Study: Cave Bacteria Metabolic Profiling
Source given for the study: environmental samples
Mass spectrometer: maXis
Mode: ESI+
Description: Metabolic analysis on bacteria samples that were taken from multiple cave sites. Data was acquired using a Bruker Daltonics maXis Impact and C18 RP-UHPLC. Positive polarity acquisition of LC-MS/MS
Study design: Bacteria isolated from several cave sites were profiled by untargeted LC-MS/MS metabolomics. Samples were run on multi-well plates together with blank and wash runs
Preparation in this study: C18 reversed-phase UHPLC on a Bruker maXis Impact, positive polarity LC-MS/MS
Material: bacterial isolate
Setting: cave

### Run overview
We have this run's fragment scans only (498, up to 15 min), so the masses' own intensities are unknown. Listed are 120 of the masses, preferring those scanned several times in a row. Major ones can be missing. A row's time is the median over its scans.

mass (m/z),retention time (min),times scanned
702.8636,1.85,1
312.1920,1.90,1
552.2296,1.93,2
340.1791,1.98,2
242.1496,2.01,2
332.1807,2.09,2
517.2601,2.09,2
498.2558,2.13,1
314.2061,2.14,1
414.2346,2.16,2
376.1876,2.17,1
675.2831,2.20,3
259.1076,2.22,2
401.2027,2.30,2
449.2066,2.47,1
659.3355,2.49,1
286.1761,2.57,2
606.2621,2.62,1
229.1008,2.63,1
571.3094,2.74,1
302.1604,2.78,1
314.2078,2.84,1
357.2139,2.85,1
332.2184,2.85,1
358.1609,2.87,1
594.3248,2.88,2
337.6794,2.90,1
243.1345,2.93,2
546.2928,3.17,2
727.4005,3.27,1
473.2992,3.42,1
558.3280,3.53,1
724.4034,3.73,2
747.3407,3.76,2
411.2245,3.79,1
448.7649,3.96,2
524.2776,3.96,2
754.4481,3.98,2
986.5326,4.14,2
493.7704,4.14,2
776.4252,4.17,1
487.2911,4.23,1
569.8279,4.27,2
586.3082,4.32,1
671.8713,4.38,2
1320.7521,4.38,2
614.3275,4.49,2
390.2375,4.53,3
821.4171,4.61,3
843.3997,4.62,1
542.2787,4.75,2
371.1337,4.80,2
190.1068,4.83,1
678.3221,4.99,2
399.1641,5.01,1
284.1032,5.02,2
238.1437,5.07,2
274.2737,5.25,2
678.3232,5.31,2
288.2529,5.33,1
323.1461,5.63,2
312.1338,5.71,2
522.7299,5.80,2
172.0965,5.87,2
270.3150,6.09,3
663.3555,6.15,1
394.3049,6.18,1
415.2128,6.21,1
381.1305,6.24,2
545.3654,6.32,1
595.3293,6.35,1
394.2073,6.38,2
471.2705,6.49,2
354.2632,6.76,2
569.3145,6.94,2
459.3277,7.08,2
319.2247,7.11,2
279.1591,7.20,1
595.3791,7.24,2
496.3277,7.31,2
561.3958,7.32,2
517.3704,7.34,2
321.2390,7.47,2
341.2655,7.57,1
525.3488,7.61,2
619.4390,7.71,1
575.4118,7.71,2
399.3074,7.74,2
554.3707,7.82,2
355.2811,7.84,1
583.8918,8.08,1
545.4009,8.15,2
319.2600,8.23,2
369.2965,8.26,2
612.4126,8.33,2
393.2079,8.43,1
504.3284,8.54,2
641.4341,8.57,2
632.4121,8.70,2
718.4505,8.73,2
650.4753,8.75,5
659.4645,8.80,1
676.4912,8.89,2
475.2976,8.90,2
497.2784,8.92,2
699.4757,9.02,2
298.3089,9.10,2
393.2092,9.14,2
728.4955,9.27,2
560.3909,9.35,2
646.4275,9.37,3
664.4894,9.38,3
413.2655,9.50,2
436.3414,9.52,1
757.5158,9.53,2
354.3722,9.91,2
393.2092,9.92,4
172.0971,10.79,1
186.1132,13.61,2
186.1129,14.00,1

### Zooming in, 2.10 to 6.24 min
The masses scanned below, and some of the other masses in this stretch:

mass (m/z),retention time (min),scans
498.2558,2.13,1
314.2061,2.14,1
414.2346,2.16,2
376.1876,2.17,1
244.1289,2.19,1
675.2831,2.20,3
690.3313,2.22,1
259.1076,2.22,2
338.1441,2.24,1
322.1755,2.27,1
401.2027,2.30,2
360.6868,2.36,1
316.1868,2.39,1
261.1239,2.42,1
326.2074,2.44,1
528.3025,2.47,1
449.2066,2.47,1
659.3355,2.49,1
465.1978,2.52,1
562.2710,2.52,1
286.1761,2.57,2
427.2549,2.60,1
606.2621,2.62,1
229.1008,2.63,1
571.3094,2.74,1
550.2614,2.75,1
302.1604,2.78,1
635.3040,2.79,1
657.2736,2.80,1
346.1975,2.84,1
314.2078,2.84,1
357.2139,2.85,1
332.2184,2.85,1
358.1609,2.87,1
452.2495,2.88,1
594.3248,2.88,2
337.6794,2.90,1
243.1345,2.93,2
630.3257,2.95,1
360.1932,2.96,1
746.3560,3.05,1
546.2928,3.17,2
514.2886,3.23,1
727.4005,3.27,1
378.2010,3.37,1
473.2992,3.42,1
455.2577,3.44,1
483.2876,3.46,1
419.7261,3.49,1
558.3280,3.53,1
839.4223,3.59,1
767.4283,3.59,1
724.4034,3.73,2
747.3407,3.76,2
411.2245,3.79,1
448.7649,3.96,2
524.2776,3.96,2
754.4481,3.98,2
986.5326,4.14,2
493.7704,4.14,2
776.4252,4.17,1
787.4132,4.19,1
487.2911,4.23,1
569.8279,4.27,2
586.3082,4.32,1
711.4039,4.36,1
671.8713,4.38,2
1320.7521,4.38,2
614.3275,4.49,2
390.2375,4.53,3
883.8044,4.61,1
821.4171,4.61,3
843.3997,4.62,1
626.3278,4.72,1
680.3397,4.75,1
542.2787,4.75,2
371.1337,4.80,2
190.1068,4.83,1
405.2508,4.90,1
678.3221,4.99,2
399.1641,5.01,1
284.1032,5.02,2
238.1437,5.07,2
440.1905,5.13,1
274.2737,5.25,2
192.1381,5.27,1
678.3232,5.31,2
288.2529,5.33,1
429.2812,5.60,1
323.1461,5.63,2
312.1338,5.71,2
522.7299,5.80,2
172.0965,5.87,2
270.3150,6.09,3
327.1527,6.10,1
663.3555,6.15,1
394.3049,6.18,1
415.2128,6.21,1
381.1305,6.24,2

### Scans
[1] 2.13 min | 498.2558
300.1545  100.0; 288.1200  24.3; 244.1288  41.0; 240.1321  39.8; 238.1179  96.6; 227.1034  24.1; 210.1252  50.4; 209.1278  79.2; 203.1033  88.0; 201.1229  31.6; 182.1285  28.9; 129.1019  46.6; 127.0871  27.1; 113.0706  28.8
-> Not annotated.

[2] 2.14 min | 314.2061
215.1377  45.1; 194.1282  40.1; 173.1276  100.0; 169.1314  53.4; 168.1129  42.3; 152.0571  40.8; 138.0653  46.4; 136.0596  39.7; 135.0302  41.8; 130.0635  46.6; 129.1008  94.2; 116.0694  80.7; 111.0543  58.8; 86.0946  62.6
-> C15H28N3O4+; most likely C15H27N3O4 as [M+H]+. No structure assigned. A better scan would help confirm this.
Assigned peaks: 215.1377 = C10H19N2O3+ (loss of C5H9NO); 194.1282 = C10H16N3O+ (loss of C5H12O3); 173.1276 = C8H17N2O2+ (loss of C7H11NO2); 168.1129 = C8H14N3O+ (loss of C7H14O3); 138.0653 = C6H8N3O+ (loss of C9H20O3); 136.0596 = C4H10NO4+ (loss of C11H18N2); 130.0635 = C9H8N+; 129.1008 = C6H13N2O+ (loss of C9H15NO3); 116.0694 = C5H10NO2+ (loss of C10H18N2O2); 111.0543 = C5H7N2O+

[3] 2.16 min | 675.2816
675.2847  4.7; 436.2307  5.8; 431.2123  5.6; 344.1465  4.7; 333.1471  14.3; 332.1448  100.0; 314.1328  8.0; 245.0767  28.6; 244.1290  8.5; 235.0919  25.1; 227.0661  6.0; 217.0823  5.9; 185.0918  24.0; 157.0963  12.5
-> C27H43N6O14+; most likely C27H42N6O14 as [M+H]+. No structure assigned. Class: Polypeptides.
Assigned peaks: 675.2847 = C27H43N6O14+ (precursor); 244.1290 = C10H18N3O4+; 185.0918 = C8H13N2O3+; 157.0963 = C7H13N2O2+

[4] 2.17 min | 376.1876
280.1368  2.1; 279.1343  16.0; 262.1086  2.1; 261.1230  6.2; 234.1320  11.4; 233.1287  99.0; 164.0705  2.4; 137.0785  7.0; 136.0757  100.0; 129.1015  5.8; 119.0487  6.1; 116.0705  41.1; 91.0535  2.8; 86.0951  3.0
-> Tentatively Pro-Tyr-Pro, O=C(NC(Cc1ccc(O)cc1)C(=O)N1CCCC1C(=O)O)C1CCCN1 or a related isomer (C19H25N3O5, [M+H]+).
Assigned peaks: 279.1343 = C14H19N2O4+ (loss of C5H7NO); 261.1230 = C14H17N2O3+ (loss of C5H9NO2); 233.1287 = C13H17N2O2+ (loss of C6H9NO3); 136.0757 = C8H10NO+; 129.1015 = C6H13N2O+; 119.0487 = C8H7O+; 116.0705 = C5H10NO2+

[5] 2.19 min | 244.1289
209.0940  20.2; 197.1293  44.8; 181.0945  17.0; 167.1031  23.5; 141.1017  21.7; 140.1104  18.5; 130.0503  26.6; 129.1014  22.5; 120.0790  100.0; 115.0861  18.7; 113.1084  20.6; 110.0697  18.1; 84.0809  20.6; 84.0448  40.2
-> Mass differences fit H2O + NH3 to 209.0940, C5H7NO3 to 115.0861. Fragments with one fitting formula: 115.0861 C5H11N2O+, 113.1084 C6H13N2+, 84.0809 C5H10N+. Commonly read as 84.0809 (lysine or pipecolate immonium), though other structures fit. Candidate ion formulas, none certain: C10H18N3O4+, score 0.44.

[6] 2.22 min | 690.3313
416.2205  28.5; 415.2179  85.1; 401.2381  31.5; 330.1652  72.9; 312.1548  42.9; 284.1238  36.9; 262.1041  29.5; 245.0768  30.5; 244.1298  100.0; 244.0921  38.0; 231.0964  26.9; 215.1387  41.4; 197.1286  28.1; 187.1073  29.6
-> C28H48N7O13+; most likely C28H47N7O13 as [M+H]+. No structure assigned.
Assigned peaks: 215.1387 = C10H19N2O3+; 197.1286 = C10H17N2O2+; 187.1073 = C8H15N2O3+

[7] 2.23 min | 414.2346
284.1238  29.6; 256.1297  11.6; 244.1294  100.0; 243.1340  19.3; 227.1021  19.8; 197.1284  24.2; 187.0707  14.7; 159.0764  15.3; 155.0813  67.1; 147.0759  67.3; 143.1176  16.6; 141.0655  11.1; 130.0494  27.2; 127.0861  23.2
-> C18H32N5O6+; most likely C18H31N5O6 as [M+H]+. No structure assigned.
Assigned peaks: 284.1238 = C12H18N3O5+ (loss of C6H14N2O); 256.1297 = C11H18N3O4+ (loss of C7H14N2O2); 244.1294 = C10H18N3O4+ (loss of C8H14N2O2); 243.1340 = C11H19N2O4+ (loss of C7H13N3O2); 227.1021 = C10H15N2O4+ (loss of C8H17N3O2); 197.1284 = C10H17N2O2+; 187.0707 = C7H11N2O4+; 159.0764 = C6H11N2O3+; 155.0813 = C7H11N2O2+; 147.0759 = C5H11N2O3+; 143.1176 = C7H15N2O+; 141.0655 = C6H9N2O2+; 130.0494 = C5H8NO3+; 127.0861 = C6H11N2O+

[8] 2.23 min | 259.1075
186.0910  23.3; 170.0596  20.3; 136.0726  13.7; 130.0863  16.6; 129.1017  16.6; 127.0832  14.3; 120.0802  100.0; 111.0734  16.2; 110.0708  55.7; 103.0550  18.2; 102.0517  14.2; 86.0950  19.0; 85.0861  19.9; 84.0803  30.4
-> Fragments with one fitting formula: 86.0950 C5H12N+, 84.0803 C5H10N+. Commonly read as 86.0950 (leucine or isoleucine immonium), 84.0803 (lysine or pipecolate immonium), though other structures fit.

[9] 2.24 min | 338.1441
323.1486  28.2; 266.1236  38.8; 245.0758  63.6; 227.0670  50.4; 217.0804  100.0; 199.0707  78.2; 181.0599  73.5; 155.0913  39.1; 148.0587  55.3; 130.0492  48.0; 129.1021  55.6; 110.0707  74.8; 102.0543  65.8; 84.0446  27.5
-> Fragments with one fitting formula: 102.0543 C4H8NO2+.

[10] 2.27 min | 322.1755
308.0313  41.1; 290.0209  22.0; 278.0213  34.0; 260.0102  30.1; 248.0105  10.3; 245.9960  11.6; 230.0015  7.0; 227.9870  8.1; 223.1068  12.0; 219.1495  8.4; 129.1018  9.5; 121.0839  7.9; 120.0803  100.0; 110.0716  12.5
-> C16H24N3O4+; most likely C16H23N3O4 as [M+H]+. No structure assigned. Some main peaks are unassigned, so the spectrum may be mixed.

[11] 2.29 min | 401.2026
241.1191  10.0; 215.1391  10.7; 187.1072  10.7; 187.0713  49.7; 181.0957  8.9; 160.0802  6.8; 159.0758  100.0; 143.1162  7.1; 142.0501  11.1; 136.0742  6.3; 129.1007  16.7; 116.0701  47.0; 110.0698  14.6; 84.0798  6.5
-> C17H29N4O7+; most likely C17H28N4O7 as [M+H]+. No structure assigned.
Assigned peaks: 241.1191 = C11H17N2O4+ (loss of C6H12N2O3); 215.1391 = C10H19N2O3+ (loss of C7H10N2O4); 187.1072 = C8H15N2O3+; 187.0713 = C7H11N2O4+; 181.0957 = C9H13N2O2+; 159.0758 = C6H11N2O3+; 143.1162 = C7H15N2O+; 142.0501 = C6H8NO3+; 129.1007 = C6H13N2O+; 116.0701 = C5H10NO2+; 110.0698 = C5H8N3+; 84.0798 = C5H10N+

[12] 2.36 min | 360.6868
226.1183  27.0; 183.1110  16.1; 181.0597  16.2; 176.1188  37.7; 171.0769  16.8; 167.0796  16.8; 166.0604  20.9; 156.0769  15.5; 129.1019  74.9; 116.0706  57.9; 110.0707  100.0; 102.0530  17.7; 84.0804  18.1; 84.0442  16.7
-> Fragments with one fitting formula: 116.0706 C5H10NO2+, 84.0804 C5H10N+. Commonly read as 84.0804 (lysine or pipecolate immonium), though other structures fit.

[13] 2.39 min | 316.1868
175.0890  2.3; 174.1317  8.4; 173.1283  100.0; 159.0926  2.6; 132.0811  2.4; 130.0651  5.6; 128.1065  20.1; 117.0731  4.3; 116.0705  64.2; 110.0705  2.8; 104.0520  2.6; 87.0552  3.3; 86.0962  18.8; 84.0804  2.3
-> C14H26N3O5+; most likely C14H25N3O5 as [M+H]+. No structure assigned. Class: Carboxylic acids and derivatives.
Structure candidates for C14H25N3O5 [M+H]+, most likely first: Thr-Val-Pro, CC(C)C(NC(=O)C(N)C(C)O)C(=O)N1CCCC1C(=O)O: 13%; Ser-Ile-Pro, CCC(C)C(NC(=O)C(N)CO)C(=O)N1CCCC1C(=O)O: 8%; Ser-Leu-Pro, CC(C)CC(NC(=O)C(N)CO)C(=O)N1CCCC1C(=O)O: 4%; none of these: 75%
Assigned peaks: 173.1283 = C8H17N2O2+ (loss of C6H9NO3); 130.0651 = C9H8N+; 128.1065 = C7H14NO+ (loss of C7H12N2O4); 116.0705 = C5H10NO2+; 86.0962 = C5H12N+

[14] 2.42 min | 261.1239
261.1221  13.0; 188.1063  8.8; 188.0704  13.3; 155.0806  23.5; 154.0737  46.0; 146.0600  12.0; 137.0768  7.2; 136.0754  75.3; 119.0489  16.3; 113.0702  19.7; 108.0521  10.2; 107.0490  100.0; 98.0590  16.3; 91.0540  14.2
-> Formula C14H16N2O3, ion [M+H]+. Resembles cyclo(tyrosyl-prolyl) (O=C1NC(Cc2ccc(O)cc2)C(=O)N2CCCC12) but not peak for peak; possibly an isomer. (Carboxylic acids and derivatives).
Assigned peaks: 261.1221 = C14H17N2O3+ (precursor); 188.1063 = C12H14NO+ (loss of C2H3NO2); 155.0806 = C7H11N2O2+ (loss of C7H6O); 136.0754 = C8H10NO+ (loss of C6H7NO2); 119.0489 = C8H7O+ (loss of C6H10N2O2); 113.0702 = C5H9N2O+ (loss of C9H8O2); 107.0490 = C7H7O+ (loss of C7H10N2O2); 98.0590 = C5H8NO+ (loss of C9H9NO2); 91.0540 = C7H7+ (loss of C7H10N2O3)

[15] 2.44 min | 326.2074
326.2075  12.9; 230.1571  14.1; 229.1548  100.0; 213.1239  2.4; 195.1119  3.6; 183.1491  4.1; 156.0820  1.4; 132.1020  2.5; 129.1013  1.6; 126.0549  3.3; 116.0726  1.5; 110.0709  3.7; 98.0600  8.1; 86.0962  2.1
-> Tentatively Pro-Pro-Ile, CCC(C)C(NC(=O)C1CCCN1C(=O)C1CCCN1)C(=O)O or a related isomer (C16H27N3O4, [M+H]+). Class: Polypeptides.
Structure candidates for C16H27N3O4 [M+H]+, most likely first: Pro-Pro-Ile, CCC(C)C(NC(=O)C1CCCN1C(=O)C1CCCN1)C(=O)O: 34%; none of these: 66%
Assigned peaks: 326.2075 = C16H28N3O4+ (precursor); 229.1548 = C11H21N2O3+ (loss of C5H7NO); 183.1491 = C10H19N2O+ (loss of C6H9NO3); 98.0600 = C5H8NO+

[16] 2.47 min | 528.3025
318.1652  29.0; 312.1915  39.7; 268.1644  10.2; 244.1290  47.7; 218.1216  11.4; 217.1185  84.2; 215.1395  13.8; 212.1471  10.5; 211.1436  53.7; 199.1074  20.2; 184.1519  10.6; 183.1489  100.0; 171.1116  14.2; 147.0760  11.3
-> C24H42N5O8+; most likely C24H41N5O8 as [M+H]+. No structure assigned. Class: Polypeptides.
Assigned peaks: 244.1290 = C10H18N3O4+; 217.1185 = C9H17N2O4+; 215.1395 = C10H19N2O3+; 211.1436 = C11H19N2O2+; 199.1074 = C9H15N2O3+; 183.1489 = C10H19N2O+; 147.0760 = C5H11N2O3+

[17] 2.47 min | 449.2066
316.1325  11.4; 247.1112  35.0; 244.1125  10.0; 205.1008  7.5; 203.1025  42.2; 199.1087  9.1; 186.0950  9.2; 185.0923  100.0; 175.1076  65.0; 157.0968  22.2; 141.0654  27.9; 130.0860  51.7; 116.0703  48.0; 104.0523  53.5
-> Tentatively CSCCC(NC(=O)C(NC(=O)C(N)C(C)O)C(C)O)C(=O)N1CCCC1C(=O)O or a related isomer (C18H32N4O7S, [M+H]+). Class: Carboxylic acids and derivatives.
Assigned peaks: 247.1112 = C10H19N2O3S+; 203.1025 = C8H15N2O4+; 199.1087 = C9H15N2O3+; 185.0923 = C8H13N2O3+; 175.1076 = C7H15N2O3+; 157.0968 = C7H13N2O2+; 141.0654 = C6H9N2O2+; 130.0860 = C6H12NO2+; 116.0703 = C5H10NO2+; 104.0523 = C4H10NS+

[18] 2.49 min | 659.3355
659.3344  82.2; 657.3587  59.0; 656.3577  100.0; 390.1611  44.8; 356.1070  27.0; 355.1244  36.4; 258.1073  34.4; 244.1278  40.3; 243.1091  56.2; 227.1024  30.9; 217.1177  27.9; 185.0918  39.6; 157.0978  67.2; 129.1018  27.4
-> C27H47N8O11+; most likely C27H46N8O11 as [M+H]+. No structure assigned. A better scan would help confirm this.
Structure candidates for C27H46N8O11 [M+H]+, most likely first: CCC(C)C(N)C(=O)NCC(=O)NC(C(=O)NC(CC(N)=O)C(=O)NC(CCC(N)=O)C(=O)NC(CCC(=O)O)C(=O)O)C(C)C (in silico): 13%; none of these: 87%
Assigned peaks: 659.3344 = C27H47N8O11+ (precursor); 185.0918 = C8H13N2O3+; 157.0978 = C7H13N2O2+; 129.1018 = C6H13N2O+

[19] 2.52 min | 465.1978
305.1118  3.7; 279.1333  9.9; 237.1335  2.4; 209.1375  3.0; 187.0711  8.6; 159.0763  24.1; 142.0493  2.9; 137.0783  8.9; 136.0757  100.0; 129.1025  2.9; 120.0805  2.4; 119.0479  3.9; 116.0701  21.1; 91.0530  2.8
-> C21H29N4O8+; most likely C21H28N4O8 as [M+H]+. No structure assigned.
Assigned peaks: 187.0711 = C7H11N2O4+; 159.0763 = C6H11N2O3+; 136.0757 = C8H10NO+; 116.0701 = C5H10NO2+

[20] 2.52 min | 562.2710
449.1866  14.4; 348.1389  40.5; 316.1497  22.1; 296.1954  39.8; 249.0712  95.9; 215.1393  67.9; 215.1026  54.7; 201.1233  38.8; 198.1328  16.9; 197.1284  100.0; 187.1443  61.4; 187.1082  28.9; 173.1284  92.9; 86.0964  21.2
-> C23H40N5O11+; most likely C23H39N5O11 as [M+H]+. No structure assigned.
Assigned peaks: 449.1866 = C17H29N4O10+ (loss of C6H11NO); 215.1393 = C10H19N2O3+; 215.1026 = C9H15N2O4+; 201.1233 = C9H17N2O3+; 197.1284 = C10H17N2O2+; 187.1443 = C9H19N2O2+; 187.1082 = C8H15N2O3+; 173.1284 = C8H17N2O2+; 86.0964 = C5H12N+

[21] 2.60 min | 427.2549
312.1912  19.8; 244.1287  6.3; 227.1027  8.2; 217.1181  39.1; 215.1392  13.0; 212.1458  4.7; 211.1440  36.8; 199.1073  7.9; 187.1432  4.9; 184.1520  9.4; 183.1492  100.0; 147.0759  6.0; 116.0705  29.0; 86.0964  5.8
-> C20H35N4O6+; most likely C20H34N4O6 as [M+H]+. No structure assigned.
Assigned peaks: 312.1912 = C15H26N3O4+ (loss of C5H9NO2); 244.1287 = C10H18N3O4+ (loss of C10H17NO2); 227.1027 = C10H15N2O4+; 217.1181 = C9H17N2O4+; 215.1392 = C10H19N2O3+; 211.1440 = C11H19N2O2+; 199.1073 = C9H15N2O3+; 187.1432 = C9H19N2O2+; 183.1492 = C10H19N2O+; 147.0759 = C5H11N2O3+; 116.0705 = C5H10NO2+; 86.0964 = C5H12N+

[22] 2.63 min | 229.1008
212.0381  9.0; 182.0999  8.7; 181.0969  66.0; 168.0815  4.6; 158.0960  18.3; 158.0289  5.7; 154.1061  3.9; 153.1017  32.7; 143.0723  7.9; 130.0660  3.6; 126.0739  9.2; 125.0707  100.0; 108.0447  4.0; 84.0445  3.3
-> Tentatively cyclo(methionylpropyl), CSCCC1NC(=O)C2CCCN2C1=O or a related isomer (C10H16N2O2S, [M+H]+).
Assigned peaks: 181.0969 = C9H13N2O2+ (loss of CH4S); 158.0289 = C6H8NO2S+ (loss of C4H9N); 153.1017 = C8H13N2O+ (loss of C2H4OS); 125.0707 = C6H9N2O+ (loss of C4H8OS); 108.0447 = C6H6NO+ (loss of C4H11NOS)

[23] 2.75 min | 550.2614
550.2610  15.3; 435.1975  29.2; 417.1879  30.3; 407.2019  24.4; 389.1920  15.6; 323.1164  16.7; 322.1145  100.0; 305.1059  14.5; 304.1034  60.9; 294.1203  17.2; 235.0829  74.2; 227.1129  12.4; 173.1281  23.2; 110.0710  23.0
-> C24H36N7O8+; most likely C24H35N7O8 as [M+H]+. No structure assigned. Class: Polypeptides.
Assigned peaks: 550.2610 = C24H36N7O8+ (precursor); 173.1281 = C8H17N2O2+; 110.0710 = C5H8N3+

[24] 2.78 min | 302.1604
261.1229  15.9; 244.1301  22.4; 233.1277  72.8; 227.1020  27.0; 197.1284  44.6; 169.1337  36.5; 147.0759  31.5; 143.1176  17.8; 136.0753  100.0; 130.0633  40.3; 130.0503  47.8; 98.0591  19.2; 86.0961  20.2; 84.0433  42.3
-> Fragments with one fitting formula: 86.0961 C5H12N+. Commonly read as 86.0961 (leucine or isoleucine immonium), though other structures fit.

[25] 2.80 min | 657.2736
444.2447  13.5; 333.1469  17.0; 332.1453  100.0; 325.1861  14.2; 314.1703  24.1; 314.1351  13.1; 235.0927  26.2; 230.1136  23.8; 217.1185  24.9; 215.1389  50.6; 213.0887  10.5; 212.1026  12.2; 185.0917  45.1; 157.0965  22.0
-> C27H41N6O13+; most likely C27H40N6O13 as [M+H]+. No structure assigned.
Structure candidates for C27H40N6O13 [M+H]+, most likely first: CC(C)C(NC(=O)C(CC(=O)O)NC(=O)C1CCC(=O)N1)C(=O)N1CCCC1C(=O)NC(CO)C(=O)NC(CCC(=O)O)C(=O)O (in silico): 14%; none of these: 86%
Assigned peaks: 314.1351 = C13H20N3O6+; 230.1136 = C9H16N3O4+; 215.1389 = C10H19N2O3+; 212.1026 = C9H14N3O3+; 185.0917 = C8H13N2O3+; 157.0965 = C7H13N2O2+

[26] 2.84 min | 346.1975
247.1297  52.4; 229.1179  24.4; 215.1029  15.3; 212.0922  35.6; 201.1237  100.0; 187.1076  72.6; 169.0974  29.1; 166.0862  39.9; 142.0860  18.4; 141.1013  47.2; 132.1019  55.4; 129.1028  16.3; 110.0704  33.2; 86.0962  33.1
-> C15H28N3O6+; most likely C15H27N3O6 as [M+H]+. No structure assigned.
Structure candidates for C15H27N3O6 [M+H]+, most likely first: Val-Asp-Leu, CC(C)CC(NC(=O)C(CC(=O)O)NC(=O)C(N)C(C)C)C(=O)O: 11%; none of these: 89%
Assigned peaks: 247.1297 = C10H19N2O5+ (loss of C5H9NO); 229.1179 = C10H17N2O4+ (loss of C5H11NO2); 215.1029 = C9H15N2O4+ (loss of C6H13NO2); 212.0922 = C10H14NO4+ (loss of C5H14N2O2); 201.1237 = C9H17N2O3+ (loss of C6H11NO3); 187.1076 = C8H15N2O3+ (loss of C7H13NO3); 169.0974 = C8H13N2O2+ (loss of C7H15NO4); 166.0862 = C9H12NO2+ (loss of C6H16N2O4); 142.0860 = C7H12NO2+; 141.1013 = C7H13N2O+; 132.1019 = C6H14NO2+; 129.1028 = C6H13N2O+; 110.0704 = C5H8N3+; 86.0962 = C5H12N+

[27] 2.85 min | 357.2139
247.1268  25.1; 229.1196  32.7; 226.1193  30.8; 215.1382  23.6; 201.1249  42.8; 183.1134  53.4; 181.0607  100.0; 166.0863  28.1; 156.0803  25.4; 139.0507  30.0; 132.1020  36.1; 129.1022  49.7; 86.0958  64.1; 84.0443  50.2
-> C16H29N4O5+; most likely C16H28N4O5 as [M+H]+. No structure assigned. A better scan would help confirm this.
Structure candidates for C16H28N4O5 [M+H]+, most likely first: Pro-Gln-Ile, CCC(C)C(NC(=O)C(CCC(N)=O)NC(=O)C1CCCN1)C(=O)O: 14%; none of these: 86%
Assigned peaks: 247.1268 = C10H19N2O5+ (loss of C6H10N2); 229.1196 = C10H17N2O4+ (loss of C6H12N2O); 226.1193 = C10H16N3O3+ (loss of C6H13NO2); 215.1382 = C10H19N2O3+ (loss of C6H10N2O2); 201.1249 = C9H17N2O3+ (loss of C7H12N2O2); 183.1134 = C9H15N2O2+ (loss of C7H14N2O3); 181.0607 = C8H9N2O3+ (loss of C8H20N2O2); 166.0863 = C9H12NO2+ (loss of C7H17N3O3); 156.0803 = C11H10N+; 139.0507 = C6H7N2O2+; 132.1020 = C6H14NO2+; 129.1022 = C6H13N2O+; 86.0958 = C5H12N+; 84.0443 = C4H6NO+

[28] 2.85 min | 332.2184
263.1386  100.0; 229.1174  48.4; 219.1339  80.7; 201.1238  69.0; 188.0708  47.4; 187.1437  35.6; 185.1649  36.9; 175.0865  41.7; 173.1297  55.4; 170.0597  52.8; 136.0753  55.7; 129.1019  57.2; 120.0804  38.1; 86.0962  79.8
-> The ion is C15H30N3O5+. This ion alone may not settle the call.
Assigned peaks: 229.1174 = C10H17N2O4+ (loss of C5H13NO); 219.1339 = C9H19N2O4+ (loss of C6H11NO); 201.1238 = C9H17N2O3+ (loss of C6H13NO2); 187.1437 = C9H19N2O2+ (loss of C6H11NO3); 185.1649 = C10H21N2O+ (loss of C5H9NO4); 175.0865 = C10H11N2O+; 173.1297 = C8H17N2O2+ (loss of C7H13NO3); 170.0597 = C11H8NO+; 136.0753 = C8H10NO+; 129.1019 = C6H13N2O+; 120.0804 = C8H10N+; 86.0962 = C5H12N+

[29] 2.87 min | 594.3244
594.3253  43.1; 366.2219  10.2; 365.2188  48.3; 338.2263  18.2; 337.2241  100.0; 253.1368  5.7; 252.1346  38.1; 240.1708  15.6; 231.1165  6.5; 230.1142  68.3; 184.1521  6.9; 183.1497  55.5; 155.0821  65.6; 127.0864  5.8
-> Tentatively CCC(C)C(NC(=O)C1CCCN1C(=O)CNC(=O)C1CCCN1)C(=O)N1CCCC1C(=O)NC(CC(N)=O)C(=O)O or a related isomer (C27H43N7O8, [M+H]+).
Assigned peaks: 594.3253 = C27H44N7O8+ (precursor); 252.1346 = C12H18N3O3+; 240.1708 = C12H22N3O2+; 183.1497 = C10H19N2O+; 155.0821 = C7H11N2O2+; 127.0864 = C6H11N2O+

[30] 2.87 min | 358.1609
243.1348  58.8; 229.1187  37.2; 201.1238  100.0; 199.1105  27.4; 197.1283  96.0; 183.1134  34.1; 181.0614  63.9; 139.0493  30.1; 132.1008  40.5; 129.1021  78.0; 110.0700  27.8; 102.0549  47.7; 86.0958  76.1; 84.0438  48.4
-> Tentative composition C15H24N3O7+.
Assigned peaks: 243.1348 = C11H19N2O4+ (loss of C4H5NO3); 229.1187 = C10H17N2O4+ (loss of C5H7NO3); 201.1238 = C9H17N2O3+ (loss of C6H7NO4); 197.1283 = C10H17N2O2+ (loss of C5H7NO5); 183.1134 = C9H15N2O2+ (loss of C6H9NO5); 181.0614 = C8H9N2O3+ (loss of C7H15NO4); 139.0493 = C6H7N2O2+; 132.1008 = C6H14NO2+; 129.1021 = C6H13N2O+; 110.0700 = C5H8N3+; 102.0549 = C4H8NO2+; 86.0958 = C5H12N+; 84.0438 = C4H6NO+

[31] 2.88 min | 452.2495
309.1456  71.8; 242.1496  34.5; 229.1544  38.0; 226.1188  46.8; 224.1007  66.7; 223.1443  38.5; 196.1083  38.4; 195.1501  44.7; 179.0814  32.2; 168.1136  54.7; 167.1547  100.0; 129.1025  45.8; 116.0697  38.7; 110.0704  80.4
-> C21H34N5O6+; most likely C21H33N5O6 as [M+H]+. No structure assigned. A better scan would help confirm this.
Assigned peaks: 242.1496 = C11H20N3O3+; 229.1544 = C11H21N2O3+; 226.1188 = C10H16N3O3+; 223.1443 = C12H19N2O2+; 196.1083 = C9H14N3O2+; 195.1501 = C11H19N2O+; 179.0814 = C9H11N2O2+; 168.1136 = C8H14N3O+; 167.1547 = C10H19N2+; 129.1025 = C6H13N2O+; 116.0697 = C5H10NO2+; 110.0704 = C5H8N3+

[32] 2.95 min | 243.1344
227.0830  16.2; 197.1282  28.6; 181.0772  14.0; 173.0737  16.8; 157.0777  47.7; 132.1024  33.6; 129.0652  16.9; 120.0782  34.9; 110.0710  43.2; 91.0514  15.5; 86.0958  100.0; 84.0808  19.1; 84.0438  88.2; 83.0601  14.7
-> Tentative composition C11H19N2O4+. Class: Carboxylic acids and derivatives.
Structure candidates for C11H18N2O4 [M+H]+, most likely first: Pyroglutamylleucine, CC(C)CC(NC(=O)C1CCC(=O)N1)C(=O)O: 10%; PyroglutamylIsoleucine, CCC(C)C(NC(=O)C1CCC(=O)N1)C(=O)O: 3%; none of these: 87%
Assigned peaks: 197.1282 = C10H17N2O2+ (loss of CH2O2); 157.0777 = C10H9N2+; 132.1024 = C6H14NO2+ (loss of C5H5NO2); 129.0652 = C5H9N2O2+ (loss of C6H10O2); 91.0514 = C2H7N2O2+ (loss of C9H12O2); 86.0958 = C5H12N+ (loss of C6H7NO4); 84.0808 = C5H10N+ (loss of C6H9NO4); 84.0438 = C4H6NO+ (loss of C7H13NO3); 83.0601 = C4H7N2+ (loss of C7H12O4)

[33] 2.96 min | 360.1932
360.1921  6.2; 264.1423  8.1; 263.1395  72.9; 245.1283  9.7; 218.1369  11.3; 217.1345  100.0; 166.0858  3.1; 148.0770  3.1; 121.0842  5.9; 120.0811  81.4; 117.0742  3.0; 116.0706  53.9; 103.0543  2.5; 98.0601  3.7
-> Tentatively Pro-Phe-Pro, O=C(NC(Cc1ccccc1)C(=O)N1CCCC1C(=O)O)C1CCCN1 or a related isomer (C19H25N3O4, [M+H]+). Class: Polypeptides.
Assigned peaks: 360.1921 = C19H26N3O4+ (precursor); 263.1395 = C14H19N2O3+ (loss of C5H7NO); 245.1283 = C14H17N2O2+ (loss of C5H9NO2); 217.1345 = C13H17N2O+ (loss of C6H9NO3); 120.0811 = C8H10N+; 116.0706 = C5H10NO2+

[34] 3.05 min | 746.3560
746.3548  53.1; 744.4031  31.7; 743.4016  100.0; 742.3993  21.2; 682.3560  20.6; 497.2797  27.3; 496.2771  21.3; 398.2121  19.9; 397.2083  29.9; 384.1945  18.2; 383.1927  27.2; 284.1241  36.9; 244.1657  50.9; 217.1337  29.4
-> C35H52N7O9S+; most likely C35H51N7O9S as [M+H]+. No structure assigned. A better scan would help confirm this.
Structure candidates for C35H51N7O9S [M+H]+, most likely first: CS(=O)CCC(NC(=O)C1CCC(=O)N1)C(=O)N1CCCC1C(=O)NC(Cc1ccccc1)C(=O)N1CCCC1C(=O)NC(CCCCN)C(=O)O (in silico): 16%; none of these: 84%
Assigned peaks: 746.3548 = C35H52N7O9S+ (precursor); 244.1657 = C11H22N3O3+; 217.1337 = C13H17N2O+

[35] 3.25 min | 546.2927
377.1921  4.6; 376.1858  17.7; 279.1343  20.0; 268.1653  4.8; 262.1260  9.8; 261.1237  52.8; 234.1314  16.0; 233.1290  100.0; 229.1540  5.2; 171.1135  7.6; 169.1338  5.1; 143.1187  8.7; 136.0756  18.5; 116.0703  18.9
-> Tentatively CC(N)C(=O)NC(C(=O)N1CCCC1C(=O)NC(Cc1ccc(O)cc1)C(=O)N1CCCC1C(=O)O)C(C)C or a related isomer (C27H39N5O7, [M+H]+). Class: Polypeptides.
Assigned peaks: 279.1343 = C14H19N2O4+; 268.1653 = C13H22N3O3+; 261.1237 = C14H17N2O3+; 233.1290 = C13H17N2O2+; 229.1540 = C11H21N2O3+; 171.1135 = C8H15N2O2+; 169.1338 = C9H17N2O+; 143.1187 = C7H15N2O+; 136.0756 = C8H10NO+; 116.0703 = C5H10NO2+

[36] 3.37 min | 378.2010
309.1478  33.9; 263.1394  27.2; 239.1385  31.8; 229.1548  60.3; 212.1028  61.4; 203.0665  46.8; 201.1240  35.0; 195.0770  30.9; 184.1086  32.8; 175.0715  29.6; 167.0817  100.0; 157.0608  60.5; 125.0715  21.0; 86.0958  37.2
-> Likely magnesium adduct ion: MgC18H30N2O5+.

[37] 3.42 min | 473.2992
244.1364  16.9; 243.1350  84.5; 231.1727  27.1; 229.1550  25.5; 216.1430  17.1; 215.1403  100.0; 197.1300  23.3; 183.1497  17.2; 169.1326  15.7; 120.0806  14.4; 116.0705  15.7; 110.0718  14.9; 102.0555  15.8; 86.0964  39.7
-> C22H41N4O7+; most likely C22H40N4O7 as [M+H]+. No structure assigned.
Assigned peaks: 243.1350 = C11H19N2O4+; 229.1550 = C11H21N2O3+; 215.1403 = C10H19N2O3+; 197.1300 = C10H17N2O2+; 183.1497 = C10H19N2O+; 169.1326 = C9H17N2O+; 120.0806 = C8H10N+; 116.0705 = C5H10NO2+; 110.0718 = C5H8N3+; 102.0555 = C4H8NO2+; 86.0964 = C5H12N+

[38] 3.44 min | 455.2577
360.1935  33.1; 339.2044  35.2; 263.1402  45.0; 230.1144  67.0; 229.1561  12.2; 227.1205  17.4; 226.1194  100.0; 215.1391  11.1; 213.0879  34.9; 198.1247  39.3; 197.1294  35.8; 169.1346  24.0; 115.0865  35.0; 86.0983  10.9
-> Fragments with one fitting formula: 115.0865 C5H11N2O+, 86.0983 C5H12N+.

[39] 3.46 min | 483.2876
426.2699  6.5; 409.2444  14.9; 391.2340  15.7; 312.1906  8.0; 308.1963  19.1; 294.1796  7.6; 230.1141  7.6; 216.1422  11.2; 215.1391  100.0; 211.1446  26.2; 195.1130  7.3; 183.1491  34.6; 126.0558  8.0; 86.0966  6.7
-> Fragments with one fitting formula: 86.0966 C5H12N+. Candidate ion formulas, none certain: C25H43N2O5S+, score 0.11.

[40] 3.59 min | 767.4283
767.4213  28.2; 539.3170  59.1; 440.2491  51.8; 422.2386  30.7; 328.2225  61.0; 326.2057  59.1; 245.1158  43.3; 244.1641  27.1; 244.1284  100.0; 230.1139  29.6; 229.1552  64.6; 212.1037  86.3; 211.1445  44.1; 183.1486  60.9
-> Unassigned.

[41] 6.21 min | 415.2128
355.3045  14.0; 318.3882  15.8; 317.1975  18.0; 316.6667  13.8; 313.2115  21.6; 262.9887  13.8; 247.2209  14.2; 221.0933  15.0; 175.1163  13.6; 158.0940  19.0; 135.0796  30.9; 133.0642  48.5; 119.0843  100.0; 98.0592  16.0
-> Tentative composition C24H31O6+. Some main peaks are unassigned, so the spectrum may be mixed.

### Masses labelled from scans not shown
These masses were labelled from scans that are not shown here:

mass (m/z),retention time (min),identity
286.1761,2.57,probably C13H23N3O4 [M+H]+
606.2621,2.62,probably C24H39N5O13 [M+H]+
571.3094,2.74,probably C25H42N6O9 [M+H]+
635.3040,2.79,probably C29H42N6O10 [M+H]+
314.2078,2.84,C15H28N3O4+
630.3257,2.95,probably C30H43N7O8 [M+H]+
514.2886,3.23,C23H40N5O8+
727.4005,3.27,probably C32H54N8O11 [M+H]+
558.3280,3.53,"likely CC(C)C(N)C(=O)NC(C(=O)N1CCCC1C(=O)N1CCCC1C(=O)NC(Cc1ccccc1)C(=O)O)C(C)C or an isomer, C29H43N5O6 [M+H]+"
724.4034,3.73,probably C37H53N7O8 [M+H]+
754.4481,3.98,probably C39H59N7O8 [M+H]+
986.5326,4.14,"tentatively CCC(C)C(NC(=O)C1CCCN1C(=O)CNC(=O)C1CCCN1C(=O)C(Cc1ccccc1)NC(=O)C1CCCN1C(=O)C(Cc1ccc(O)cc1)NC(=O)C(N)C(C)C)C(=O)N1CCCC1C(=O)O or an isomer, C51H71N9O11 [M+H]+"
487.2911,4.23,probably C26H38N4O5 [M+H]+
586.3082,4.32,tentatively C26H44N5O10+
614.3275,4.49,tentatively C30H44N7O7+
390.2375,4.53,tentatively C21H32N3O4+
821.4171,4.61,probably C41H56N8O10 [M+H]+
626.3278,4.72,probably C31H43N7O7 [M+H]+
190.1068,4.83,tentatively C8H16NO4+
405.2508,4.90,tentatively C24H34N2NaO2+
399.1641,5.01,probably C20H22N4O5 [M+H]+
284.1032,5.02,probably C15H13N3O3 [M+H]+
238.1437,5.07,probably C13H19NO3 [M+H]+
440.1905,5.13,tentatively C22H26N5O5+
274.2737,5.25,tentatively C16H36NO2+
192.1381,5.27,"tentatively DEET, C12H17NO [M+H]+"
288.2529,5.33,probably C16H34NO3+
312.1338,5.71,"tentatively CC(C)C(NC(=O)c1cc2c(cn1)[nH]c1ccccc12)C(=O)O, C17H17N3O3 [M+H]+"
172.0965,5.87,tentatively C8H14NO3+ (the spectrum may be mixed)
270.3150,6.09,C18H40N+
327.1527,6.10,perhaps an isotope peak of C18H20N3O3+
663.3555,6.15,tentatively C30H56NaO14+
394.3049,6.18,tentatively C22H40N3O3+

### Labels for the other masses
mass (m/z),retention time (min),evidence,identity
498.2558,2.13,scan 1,unknown
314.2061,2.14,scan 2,probably C15H27N3O4 [M+H]+
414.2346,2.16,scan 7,probably C18H31N5O6 [M+H]+
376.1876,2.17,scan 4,"tentatively Pro-Tyr-Pro or an isomer, C19H25N3O5 [M+H]+"
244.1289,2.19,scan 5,unknown
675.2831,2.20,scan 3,probably C27H42N6O14 [M+H]+
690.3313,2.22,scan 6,probably C28H47N7O13 [M+H]+
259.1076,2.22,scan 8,unknown
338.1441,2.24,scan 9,unknown
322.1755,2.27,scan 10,probably C16H23N3O4 [M+H]+ (the spectrum may be mixed)
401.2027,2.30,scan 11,probably C17H28N4O7 [M+H]+
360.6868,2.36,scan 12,unknown
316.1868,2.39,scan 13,probably C14H25N3O5 [M+H]+
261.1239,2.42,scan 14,"tentatively cyclo(tyrosyl-prolyl) or an isomer, C14H16N2O3 [M+H]+"
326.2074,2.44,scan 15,"tentatively Pro-Pro-Ile or an isomer, C16H27N3O4 [M+H]+"
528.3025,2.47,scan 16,probably C24H41N5O8 [M+H]+
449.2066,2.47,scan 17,"tentatively CSCCC(NC(=O)C(NC(=O)C(N)C(C)O)C(C)O)C(=O)N1CCCC1C(=O)O or an isomer, C18H32N4O7S [M+H]+"
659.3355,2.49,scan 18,probably C27H46N8O11 [M+H]+
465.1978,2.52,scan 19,probably C21H28N4O8 [M+H]+
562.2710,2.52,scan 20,probably C23H39N5O11 [M+H]+
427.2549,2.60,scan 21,probably C20H34N4O6 [M+H]+
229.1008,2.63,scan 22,"tentatively cyclo(methionylpropyl) or an isomer, C10H16N2O2S [M+H]+"
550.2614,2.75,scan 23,probably C24H35N7O8 [M+H]+
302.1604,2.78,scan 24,unknown
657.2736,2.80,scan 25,probably C27H40N6O13 [M+H]+
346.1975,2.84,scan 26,probably C15H27N3O6 [M+H]+
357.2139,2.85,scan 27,probably C16H28N4O5 [M+H]+
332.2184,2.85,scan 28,probably C15H30N3O5+
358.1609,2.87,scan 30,tentatively C15H24N3O7+
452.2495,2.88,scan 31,probably C21H33N5O6 [M+H]+
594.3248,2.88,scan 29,"tentatively CCC(C)C(NC(=O)C1CCCN1C(=O)CNC(=O)C1CCCN1)C(=O)N1CCCC1C(=O)NC(CC(N)=O)C(=O)O or an isomer, C27H43N7O8 [M+H]+"
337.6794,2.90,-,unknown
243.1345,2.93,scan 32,tentatively C11H19N2O4+
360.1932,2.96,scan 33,"tentatively Pro-Phe-Pro or an isomer, C19H25N3O4 [M+H]+"
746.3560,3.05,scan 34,probably C35H51N7O9S [M+H]+
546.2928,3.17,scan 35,"tentatively CC(N)C(=O)NC(C(=O)N1CCCC1C(=O)NC(Cc1ccc(O)cc1)C(=O)N1CCCC1C(=O)O)C(C)C or an isomer, C27H39N5O7 [M+H]+"
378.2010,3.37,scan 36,probably a magnesium adduct ion
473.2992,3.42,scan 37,probably C22H40N4O7 [M+H]+
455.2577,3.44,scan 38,unknown
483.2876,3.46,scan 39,unknown
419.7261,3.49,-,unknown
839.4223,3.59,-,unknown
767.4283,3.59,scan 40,unknown
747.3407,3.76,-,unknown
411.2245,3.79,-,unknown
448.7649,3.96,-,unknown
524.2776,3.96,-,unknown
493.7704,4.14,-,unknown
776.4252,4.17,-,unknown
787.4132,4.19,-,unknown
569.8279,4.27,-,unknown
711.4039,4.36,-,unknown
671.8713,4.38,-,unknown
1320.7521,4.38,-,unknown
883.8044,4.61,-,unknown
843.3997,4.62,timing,probably [M+Na]+ of the molecule that gives 821.4171 (C41H56N8O10)
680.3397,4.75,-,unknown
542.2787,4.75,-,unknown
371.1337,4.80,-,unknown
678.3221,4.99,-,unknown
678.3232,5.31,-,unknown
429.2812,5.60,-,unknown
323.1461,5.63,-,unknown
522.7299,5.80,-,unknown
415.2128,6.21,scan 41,tentatively C24H31O6+ (the spectrum may be mixed)
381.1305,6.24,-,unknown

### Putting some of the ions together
- At 4.61 min, 2 masses probably come from one molecule, C41H56N8O10: 821.4171 [M+H]+ and 843.3997 [M+Na]+.